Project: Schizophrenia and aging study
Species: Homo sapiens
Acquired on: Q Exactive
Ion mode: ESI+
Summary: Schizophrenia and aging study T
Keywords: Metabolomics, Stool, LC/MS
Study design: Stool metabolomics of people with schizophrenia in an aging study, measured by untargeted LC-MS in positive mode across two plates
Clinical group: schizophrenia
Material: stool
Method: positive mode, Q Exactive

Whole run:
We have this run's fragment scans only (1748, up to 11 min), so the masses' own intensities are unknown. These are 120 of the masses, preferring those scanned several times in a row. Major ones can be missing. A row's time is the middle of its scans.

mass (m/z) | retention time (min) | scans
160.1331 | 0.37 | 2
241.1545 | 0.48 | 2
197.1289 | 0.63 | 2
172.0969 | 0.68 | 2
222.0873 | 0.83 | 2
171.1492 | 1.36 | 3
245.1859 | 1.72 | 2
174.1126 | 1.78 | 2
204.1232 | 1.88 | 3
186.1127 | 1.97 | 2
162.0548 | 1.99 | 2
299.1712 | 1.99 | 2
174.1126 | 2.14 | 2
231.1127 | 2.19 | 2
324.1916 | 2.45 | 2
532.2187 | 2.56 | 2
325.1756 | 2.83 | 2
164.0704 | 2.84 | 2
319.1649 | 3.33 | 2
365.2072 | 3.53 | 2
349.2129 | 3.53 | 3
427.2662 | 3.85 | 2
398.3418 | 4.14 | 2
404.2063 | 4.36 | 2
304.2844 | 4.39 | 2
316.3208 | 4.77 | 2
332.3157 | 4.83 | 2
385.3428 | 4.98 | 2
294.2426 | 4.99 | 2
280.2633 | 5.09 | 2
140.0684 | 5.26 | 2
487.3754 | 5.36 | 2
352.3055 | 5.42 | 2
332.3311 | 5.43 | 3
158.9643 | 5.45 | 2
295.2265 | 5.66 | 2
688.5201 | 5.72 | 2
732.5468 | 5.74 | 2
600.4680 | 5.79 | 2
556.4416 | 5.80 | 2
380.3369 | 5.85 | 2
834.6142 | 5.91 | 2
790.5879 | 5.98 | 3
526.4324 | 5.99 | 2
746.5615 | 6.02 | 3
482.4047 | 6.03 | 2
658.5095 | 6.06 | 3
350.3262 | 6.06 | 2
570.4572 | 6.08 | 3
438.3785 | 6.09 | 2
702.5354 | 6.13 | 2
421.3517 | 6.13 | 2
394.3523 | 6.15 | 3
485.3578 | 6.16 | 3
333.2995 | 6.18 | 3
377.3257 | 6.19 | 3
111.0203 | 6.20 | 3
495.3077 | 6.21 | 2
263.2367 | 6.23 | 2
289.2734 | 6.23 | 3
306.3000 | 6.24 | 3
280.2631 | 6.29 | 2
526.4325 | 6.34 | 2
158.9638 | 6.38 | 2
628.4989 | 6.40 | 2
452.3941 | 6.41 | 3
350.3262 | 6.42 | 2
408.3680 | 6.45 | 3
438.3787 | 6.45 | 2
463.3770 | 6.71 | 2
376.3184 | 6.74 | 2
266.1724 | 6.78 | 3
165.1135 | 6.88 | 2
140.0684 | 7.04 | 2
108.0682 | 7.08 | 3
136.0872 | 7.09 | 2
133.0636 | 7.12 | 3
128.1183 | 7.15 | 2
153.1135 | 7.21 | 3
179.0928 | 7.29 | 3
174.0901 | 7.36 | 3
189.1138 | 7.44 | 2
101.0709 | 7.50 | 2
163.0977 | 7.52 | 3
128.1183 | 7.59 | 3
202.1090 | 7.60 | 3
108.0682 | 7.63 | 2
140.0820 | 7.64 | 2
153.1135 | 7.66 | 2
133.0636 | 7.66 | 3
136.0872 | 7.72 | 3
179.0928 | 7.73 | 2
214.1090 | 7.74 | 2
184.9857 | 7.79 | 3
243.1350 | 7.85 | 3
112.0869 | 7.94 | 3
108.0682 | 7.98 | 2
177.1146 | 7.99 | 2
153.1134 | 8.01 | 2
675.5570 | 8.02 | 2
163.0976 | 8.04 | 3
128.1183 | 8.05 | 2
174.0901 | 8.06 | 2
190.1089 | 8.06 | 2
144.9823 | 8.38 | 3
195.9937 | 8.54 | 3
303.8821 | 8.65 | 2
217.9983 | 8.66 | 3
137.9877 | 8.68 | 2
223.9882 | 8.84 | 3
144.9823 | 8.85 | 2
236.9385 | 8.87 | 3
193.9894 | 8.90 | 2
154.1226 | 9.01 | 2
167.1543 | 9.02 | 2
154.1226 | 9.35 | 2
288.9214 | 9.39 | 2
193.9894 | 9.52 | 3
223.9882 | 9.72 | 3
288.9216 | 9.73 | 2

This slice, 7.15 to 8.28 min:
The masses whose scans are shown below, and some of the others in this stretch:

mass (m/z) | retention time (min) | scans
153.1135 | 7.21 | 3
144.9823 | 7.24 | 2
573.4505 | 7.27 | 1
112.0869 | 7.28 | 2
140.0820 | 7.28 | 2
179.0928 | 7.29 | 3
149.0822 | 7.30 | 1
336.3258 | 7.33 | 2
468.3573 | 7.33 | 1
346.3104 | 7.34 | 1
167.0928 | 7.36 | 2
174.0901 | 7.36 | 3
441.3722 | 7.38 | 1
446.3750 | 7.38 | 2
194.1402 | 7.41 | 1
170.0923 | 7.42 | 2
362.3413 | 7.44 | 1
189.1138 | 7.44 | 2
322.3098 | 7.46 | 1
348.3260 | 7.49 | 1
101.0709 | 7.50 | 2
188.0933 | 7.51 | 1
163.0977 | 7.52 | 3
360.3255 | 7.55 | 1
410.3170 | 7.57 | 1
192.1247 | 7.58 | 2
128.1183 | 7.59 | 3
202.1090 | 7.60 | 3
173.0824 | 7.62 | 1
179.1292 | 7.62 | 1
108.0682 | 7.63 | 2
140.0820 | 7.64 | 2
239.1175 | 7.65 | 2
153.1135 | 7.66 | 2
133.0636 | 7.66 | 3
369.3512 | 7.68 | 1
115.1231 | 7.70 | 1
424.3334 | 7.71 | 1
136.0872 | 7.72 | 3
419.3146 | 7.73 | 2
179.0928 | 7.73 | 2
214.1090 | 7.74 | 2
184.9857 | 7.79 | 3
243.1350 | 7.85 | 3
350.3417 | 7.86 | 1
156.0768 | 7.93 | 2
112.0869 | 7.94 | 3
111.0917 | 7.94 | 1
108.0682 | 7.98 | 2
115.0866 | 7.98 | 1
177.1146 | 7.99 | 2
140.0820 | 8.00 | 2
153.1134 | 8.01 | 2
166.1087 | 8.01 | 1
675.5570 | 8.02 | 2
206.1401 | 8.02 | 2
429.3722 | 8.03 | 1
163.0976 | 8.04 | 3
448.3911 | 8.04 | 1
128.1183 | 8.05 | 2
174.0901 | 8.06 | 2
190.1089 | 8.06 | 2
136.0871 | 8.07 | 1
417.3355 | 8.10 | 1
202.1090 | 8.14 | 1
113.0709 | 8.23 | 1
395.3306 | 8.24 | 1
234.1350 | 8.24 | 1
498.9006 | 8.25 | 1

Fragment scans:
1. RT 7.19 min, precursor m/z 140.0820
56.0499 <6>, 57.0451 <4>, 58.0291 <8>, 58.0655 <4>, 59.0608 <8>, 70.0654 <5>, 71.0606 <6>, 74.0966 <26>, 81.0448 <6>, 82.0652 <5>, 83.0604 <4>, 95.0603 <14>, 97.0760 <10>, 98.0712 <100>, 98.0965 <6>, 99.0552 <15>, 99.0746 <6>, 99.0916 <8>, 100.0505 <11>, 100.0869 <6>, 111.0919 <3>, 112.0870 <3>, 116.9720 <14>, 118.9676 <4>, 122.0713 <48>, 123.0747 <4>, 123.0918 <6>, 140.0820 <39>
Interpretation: Ion C6H10N3O+, likely [M+H]+ of C6H9N3O; structure open.

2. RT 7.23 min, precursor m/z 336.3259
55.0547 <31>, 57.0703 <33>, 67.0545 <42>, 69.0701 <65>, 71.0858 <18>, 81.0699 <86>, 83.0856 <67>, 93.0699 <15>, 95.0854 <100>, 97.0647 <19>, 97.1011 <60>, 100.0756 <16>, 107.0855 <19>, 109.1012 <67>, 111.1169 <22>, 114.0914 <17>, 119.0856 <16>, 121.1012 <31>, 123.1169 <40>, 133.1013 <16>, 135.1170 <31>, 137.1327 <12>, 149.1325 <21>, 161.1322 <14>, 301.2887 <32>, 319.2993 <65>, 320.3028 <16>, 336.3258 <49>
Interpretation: Ion C22H42NO+, likely [M+H]+ of C22H41NO; structure open.

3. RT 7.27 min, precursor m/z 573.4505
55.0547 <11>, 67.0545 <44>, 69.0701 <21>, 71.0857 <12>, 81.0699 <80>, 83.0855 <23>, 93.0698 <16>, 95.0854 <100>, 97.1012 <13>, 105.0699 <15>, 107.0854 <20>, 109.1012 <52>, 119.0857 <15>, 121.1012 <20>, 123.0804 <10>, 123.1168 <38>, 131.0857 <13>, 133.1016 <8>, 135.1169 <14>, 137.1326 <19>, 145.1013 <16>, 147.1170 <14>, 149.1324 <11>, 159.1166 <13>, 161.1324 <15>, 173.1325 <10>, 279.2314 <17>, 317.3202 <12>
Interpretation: Best ion formula, uncertain: C34H62NaO5+. This spectrum alone may not be enough to confirm it.

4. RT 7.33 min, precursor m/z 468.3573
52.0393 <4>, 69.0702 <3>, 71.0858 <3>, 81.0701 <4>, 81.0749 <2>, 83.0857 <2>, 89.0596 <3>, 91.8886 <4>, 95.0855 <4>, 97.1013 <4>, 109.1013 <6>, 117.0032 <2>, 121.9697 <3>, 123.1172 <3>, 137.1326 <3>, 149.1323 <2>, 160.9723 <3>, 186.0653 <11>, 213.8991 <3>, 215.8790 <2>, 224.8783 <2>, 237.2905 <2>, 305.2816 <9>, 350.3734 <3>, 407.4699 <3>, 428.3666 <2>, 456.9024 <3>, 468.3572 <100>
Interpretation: Low-mass fragments fit 109.1013 C8H13+, 97.1013 C7H13+, 95.0855 C7H11+, 89.0596 C4H9O2+, 81.0701 C6H9+. Commonly read as 89.0596 (polyethylene glycol unit), though other structures fit. No confident formula. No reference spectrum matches.

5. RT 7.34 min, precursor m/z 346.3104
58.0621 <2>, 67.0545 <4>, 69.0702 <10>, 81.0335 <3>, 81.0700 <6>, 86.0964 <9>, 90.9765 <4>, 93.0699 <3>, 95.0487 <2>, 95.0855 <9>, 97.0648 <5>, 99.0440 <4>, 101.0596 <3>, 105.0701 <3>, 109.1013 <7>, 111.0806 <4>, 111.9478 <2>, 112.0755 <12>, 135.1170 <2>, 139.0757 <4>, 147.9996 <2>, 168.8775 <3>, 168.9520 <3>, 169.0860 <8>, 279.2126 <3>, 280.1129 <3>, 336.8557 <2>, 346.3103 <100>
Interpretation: Ion C23H40NO+, likely [M+H]+ of C23H39NO; structure open.

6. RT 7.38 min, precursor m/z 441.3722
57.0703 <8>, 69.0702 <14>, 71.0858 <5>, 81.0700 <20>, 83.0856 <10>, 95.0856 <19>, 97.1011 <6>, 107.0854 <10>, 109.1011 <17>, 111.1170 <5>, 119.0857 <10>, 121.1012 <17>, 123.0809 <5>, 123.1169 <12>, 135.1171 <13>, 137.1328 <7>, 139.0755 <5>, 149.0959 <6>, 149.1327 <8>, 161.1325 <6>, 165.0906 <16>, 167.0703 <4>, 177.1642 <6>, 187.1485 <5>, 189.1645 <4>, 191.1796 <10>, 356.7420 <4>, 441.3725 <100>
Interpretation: Level 3: C30H48O2 | [M+H]+ | 11-oxo-alpha-amyrin or isomer | CC1CCC2(C)CCC3(C)C(=CC(=O)C4C5(C)CCC(O)C(C)(C)C5CCC43C)C2C1C

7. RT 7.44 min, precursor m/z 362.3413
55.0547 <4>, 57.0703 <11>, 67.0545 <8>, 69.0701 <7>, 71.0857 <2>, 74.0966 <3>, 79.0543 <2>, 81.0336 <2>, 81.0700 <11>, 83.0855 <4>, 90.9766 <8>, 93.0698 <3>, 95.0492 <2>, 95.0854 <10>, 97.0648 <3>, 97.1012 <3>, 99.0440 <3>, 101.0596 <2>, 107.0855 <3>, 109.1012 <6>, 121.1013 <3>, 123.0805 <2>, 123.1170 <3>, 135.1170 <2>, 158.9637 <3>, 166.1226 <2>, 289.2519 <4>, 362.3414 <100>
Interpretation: A weak lead: FA 20:3 amide of isobutylamine, C24H43NO, [M+H]+.

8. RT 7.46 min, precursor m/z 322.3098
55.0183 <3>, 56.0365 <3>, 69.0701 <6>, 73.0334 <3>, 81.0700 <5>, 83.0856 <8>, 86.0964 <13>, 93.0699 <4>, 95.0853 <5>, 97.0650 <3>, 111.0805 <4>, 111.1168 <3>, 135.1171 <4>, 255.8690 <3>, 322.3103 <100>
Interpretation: Best ion formula, uncertain: C21H40NO+.

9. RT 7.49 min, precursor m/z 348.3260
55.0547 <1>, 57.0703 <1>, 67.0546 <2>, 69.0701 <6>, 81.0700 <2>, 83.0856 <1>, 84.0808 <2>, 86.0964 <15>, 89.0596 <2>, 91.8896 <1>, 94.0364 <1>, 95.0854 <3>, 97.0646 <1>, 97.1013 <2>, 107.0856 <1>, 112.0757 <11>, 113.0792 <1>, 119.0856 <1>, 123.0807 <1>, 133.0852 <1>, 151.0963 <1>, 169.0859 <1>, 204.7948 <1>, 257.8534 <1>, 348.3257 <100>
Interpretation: Composition C23H42NO+; not identified further.

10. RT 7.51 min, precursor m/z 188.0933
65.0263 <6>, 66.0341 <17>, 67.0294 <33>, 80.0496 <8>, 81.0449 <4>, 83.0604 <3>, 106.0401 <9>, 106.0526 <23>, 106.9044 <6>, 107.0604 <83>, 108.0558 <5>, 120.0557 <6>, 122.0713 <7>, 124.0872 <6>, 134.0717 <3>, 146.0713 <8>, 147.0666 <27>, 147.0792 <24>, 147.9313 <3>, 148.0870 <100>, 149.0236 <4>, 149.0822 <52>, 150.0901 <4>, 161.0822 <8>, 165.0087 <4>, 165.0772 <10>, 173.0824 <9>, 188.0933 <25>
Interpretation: Best ion formula, uncertain: C9H10N5+. May be an in-source fragment.

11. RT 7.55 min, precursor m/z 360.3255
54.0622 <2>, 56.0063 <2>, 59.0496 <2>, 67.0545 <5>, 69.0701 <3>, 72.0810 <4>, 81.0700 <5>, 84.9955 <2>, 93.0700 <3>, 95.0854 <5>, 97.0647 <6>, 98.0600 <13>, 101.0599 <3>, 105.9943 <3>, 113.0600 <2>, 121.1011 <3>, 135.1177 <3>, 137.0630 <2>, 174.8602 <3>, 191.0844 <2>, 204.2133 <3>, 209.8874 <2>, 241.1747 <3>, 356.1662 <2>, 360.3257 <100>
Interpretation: A weak lead: FA 20:3 amide of pyrrolidine, C24H41NO, [M+H]+.

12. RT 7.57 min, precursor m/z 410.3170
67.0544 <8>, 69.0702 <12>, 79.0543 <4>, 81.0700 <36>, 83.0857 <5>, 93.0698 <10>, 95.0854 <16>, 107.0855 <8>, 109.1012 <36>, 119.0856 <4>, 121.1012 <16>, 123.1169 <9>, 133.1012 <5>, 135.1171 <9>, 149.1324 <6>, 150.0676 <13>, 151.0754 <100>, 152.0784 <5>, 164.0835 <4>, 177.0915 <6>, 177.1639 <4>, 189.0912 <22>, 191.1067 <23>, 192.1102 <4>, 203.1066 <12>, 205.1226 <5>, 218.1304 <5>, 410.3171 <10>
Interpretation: Precursor ion composition C28H42O2+; no structure assigned.

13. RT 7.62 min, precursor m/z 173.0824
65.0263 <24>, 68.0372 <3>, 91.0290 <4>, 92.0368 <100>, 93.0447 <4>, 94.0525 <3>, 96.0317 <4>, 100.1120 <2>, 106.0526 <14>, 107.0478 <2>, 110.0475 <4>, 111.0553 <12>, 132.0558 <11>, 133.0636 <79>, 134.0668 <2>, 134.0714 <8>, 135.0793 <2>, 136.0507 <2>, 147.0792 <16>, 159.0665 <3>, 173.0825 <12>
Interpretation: Composition C9H9N4+; not identified further. May be an in-source fragment.

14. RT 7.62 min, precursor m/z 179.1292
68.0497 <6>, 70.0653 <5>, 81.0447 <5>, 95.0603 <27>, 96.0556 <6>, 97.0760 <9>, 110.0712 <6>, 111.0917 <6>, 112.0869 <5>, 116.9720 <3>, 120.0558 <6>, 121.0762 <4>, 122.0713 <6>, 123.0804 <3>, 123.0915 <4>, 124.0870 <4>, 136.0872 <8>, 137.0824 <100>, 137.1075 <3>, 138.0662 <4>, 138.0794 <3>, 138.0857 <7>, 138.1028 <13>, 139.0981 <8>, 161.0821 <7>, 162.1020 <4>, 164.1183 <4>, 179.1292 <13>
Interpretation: Composition C9H15N4+; not identified further.

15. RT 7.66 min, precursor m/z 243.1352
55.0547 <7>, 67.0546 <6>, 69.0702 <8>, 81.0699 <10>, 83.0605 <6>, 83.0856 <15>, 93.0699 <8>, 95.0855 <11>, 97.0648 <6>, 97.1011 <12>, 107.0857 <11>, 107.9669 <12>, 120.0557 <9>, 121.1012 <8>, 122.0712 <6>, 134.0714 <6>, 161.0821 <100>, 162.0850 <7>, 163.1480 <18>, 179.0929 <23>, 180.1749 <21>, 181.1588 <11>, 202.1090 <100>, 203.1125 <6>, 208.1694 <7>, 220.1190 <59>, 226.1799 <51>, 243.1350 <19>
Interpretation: Composition C12H15N6+; not identified further. This ion alone may not settle the call.

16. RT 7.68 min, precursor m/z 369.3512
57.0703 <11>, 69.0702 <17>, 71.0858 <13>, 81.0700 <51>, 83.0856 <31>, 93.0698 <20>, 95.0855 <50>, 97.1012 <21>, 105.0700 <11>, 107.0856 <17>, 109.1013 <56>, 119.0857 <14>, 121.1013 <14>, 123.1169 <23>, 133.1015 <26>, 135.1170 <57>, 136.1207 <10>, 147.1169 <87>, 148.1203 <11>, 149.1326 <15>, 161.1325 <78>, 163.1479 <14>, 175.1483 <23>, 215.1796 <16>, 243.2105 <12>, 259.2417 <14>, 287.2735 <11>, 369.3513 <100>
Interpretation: Composition C27H45+; not identified further.

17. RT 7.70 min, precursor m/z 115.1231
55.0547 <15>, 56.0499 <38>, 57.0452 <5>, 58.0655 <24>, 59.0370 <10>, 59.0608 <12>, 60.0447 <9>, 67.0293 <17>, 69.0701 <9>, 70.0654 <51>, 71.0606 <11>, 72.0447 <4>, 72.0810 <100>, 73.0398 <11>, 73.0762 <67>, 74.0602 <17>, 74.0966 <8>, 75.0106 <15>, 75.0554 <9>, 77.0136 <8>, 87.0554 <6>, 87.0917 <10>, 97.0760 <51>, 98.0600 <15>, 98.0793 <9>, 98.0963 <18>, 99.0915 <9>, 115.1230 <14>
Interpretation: Ion C6H15N2+, likely [M+H]+ of C6H14N2; structure open.

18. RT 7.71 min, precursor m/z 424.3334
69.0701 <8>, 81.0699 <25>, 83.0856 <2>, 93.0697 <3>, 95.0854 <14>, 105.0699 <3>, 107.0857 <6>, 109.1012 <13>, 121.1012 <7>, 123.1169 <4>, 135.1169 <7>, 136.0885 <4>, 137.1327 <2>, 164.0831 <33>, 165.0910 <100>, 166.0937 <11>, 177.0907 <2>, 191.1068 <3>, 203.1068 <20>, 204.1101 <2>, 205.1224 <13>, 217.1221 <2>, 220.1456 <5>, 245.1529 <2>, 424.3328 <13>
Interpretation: Level 4: C29H44O2+.

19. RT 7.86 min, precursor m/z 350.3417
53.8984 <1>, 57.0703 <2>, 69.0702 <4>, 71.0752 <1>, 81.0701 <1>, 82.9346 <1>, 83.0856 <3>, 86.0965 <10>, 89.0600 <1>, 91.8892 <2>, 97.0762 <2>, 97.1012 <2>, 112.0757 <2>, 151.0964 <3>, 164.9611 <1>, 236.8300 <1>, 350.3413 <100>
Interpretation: Composition C23H44NO+; not identified further.

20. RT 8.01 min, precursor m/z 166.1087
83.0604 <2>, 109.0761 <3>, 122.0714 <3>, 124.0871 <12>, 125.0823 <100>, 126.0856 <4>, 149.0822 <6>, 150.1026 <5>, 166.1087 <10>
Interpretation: Composition C7H12N5+; not identified further.

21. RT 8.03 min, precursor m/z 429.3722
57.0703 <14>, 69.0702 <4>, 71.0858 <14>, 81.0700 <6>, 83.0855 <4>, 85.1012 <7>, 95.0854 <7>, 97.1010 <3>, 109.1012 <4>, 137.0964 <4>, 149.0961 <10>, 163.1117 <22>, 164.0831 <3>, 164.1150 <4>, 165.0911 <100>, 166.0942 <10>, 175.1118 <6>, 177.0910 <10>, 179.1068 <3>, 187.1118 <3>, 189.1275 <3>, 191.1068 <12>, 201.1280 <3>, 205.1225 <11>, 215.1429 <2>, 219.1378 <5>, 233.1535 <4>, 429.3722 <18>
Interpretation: Composition C29H49O2+; not identified further.

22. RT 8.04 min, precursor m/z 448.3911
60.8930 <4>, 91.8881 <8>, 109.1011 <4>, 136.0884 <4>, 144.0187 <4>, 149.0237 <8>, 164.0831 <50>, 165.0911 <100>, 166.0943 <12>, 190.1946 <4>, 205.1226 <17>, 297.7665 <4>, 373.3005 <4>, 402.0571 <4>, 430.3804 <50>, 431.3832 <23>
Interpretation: Neutral losses: H2O to 430.3804. Low-mass fragments fit 165.0911 C10H13O2+. Tentative formulas, best first: C25H55NO3P+, score 0.16. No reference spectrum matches.

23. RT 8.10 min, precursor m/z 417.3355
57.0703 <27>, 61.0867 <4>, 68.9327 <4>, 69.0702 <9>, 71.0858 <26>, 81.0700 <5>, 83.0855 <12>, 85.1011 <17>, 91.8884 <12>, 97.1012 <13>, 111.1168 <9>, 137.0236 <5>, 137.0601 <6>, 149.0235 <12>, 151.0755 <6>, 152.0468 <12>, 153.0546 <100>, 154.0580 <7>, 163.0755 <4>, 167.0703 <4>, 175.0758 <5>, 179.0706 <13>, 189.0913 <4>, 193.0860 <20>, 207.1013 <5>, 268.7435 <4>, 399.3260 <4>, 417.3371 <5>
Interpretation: Composition C27H45O3+; not identified further.

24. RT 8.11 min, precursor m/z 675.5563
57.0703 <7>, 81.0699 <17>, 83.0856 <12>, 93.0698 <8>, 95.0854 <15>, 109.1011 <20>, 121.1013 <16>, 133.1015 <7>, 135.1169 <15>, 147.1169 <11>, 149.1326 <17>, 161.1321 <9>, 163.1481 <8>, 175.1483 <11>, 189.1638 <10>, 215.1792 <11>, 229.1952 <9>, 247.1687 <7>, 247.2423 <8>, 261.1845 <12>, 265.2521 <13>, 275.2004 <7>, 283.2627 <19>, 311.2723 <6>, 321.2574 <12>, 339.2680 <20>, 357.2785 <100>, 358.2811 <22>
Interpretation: Ion C42H75O6+, likely [M+H]+ of C42H74O6; structure open.
Candidates for C42H74O6 [M+H]+, with the chance of each: CCCCCCC(O)CCCCCCCCCCC(=O)OC1CCC2(C)C(CCC3C2CC(O)C2(C)C(C(C)CCC(=O)O)CCC32)C1 (in silico), p=0.08; CCCCCCC(O)CCCCCCCCCCC(=O)OC1CCC2(C)C(C1)CC(O)C1C2CCC2(C)C(C(C)CCC(=O)O)CCC12 (in silico), p=0.06; other, p=0.86

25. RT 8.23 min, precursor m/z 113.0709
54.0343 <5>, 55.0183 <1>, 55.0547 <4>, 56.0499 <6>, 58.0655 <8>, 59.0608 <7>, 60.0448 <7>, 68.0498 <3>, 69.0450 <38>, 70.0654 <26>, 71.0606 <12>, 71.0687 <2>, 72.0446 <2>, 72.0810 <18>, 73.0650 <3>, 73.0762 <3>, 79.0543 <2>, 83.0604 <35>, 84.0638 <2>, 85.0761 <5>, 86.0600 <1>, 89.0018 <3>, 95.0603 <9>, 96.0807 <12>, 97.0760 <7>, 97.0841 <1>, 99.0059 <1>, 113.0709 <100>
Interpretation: Composition C5H9N2O+; not identified further.

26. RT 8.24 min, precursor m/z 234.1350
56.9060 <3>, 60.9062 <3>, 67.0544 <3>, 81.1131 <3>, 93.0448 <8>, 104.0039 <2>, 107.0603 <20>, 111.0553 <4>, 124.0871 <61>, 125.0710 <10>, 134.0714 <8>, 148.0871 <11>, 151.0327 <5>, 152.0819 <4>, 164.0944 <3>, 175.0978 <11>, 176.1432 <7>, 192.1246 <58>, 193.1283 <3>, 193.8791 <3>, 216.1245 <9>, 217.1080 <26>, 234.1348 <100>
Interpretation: Composition C11H16N5O+; not identified further.

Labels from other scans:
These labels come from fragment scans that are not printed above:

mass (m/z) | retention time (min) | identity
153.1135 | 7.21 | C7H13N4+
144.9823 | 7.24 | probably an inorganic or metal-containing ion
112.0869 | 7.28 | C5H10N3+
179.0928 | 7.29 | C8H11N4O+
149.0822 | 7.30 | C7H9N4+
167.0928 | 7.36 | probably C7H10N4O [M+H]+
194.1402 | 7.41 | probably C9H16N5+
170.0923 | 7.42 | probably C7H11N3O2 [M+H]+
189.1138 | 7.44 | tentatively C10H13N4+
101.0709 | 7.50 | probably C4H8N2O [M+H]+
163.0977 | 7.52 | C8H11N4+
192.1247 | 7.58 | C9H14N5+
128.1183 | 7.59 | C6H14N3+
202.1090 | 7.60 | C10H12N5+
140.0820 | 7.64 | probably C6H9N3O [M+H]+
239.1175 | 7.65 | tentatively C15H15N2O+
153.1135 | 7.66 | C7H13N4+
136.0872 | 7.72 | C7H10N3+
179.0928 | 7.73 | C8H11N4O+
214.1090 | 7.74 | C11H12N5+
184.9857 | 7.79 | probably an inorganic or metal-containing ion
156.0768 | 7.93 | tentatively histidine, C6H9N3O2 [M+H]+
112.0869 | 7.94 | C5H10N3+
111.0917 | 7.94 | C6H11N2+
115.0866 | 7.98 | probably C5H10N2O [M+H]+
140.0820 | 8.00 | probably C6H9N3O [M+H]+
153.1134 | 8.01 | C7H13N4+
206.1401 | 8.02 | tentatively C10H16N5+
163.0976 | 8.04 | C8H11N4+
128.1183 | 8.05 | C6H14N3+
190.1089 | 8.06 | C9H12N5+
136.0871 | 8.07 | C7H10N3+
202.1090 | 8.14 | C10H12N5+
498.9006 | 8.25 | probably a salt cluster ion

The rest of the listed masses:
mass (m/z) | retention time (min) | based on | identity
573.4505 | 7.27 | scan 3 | tentatively C34H62NaO5+
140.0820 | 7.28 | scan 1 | probably C6H9N3O [M+H]+
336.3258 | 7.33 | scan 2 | probably C22H41NO [M+H]+
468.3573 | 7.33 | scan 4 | no label
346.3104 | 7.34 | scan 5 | probably C23H39NO [M+H]+
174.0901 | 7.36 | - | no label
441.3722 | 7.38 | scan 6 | tentatively 11-oxo-alpha-amyrin or an isomer, C30H48O2 [M+H]+
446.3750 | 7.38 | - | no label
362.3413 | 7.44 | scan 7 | tentatively FA 20:3 amide of isobutylamine, C24H43NO [M+H]+
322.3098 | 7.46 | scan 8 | tentatively C21H40NO+
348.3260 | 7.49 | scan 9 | C23H42NO+
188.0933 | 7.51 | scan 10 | tentatively C9H10N5+
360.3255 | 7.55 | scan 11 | tentatively FA 20:3 amide of pyrrolidine, C24H41NO [M+H]+
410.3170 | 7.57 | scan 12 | C28H42O2+
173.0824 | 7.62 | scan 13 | probably C9H9N4+
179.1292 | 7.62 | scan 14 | C9H15N4+
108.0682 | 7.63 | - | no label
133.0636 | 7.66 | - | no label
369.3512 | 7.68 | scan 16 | C27H45+
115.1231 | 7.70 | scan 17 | probably C6H14N2 [M+H]+
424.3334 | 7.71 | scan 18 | C29H44O2+
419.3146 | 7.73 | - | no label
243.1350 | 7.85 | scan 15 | probably C12H15N6+
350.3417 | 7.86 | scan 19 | C23H44NO+
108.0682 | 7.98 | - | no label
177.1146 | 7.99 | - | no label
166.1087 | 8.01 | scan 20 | C7H12N5+
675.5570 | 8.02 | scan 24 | probably C42H74O6 [M+H]+
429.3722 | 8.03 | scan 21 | C29H49O2+
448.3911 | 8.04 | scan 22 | no label
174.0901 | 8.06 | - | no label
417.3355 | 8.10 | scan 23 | C27H45O3+
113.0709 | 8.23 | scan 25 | C5H9N2O+
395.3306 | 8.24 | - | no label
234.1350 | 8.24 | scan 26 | C11H16N5O+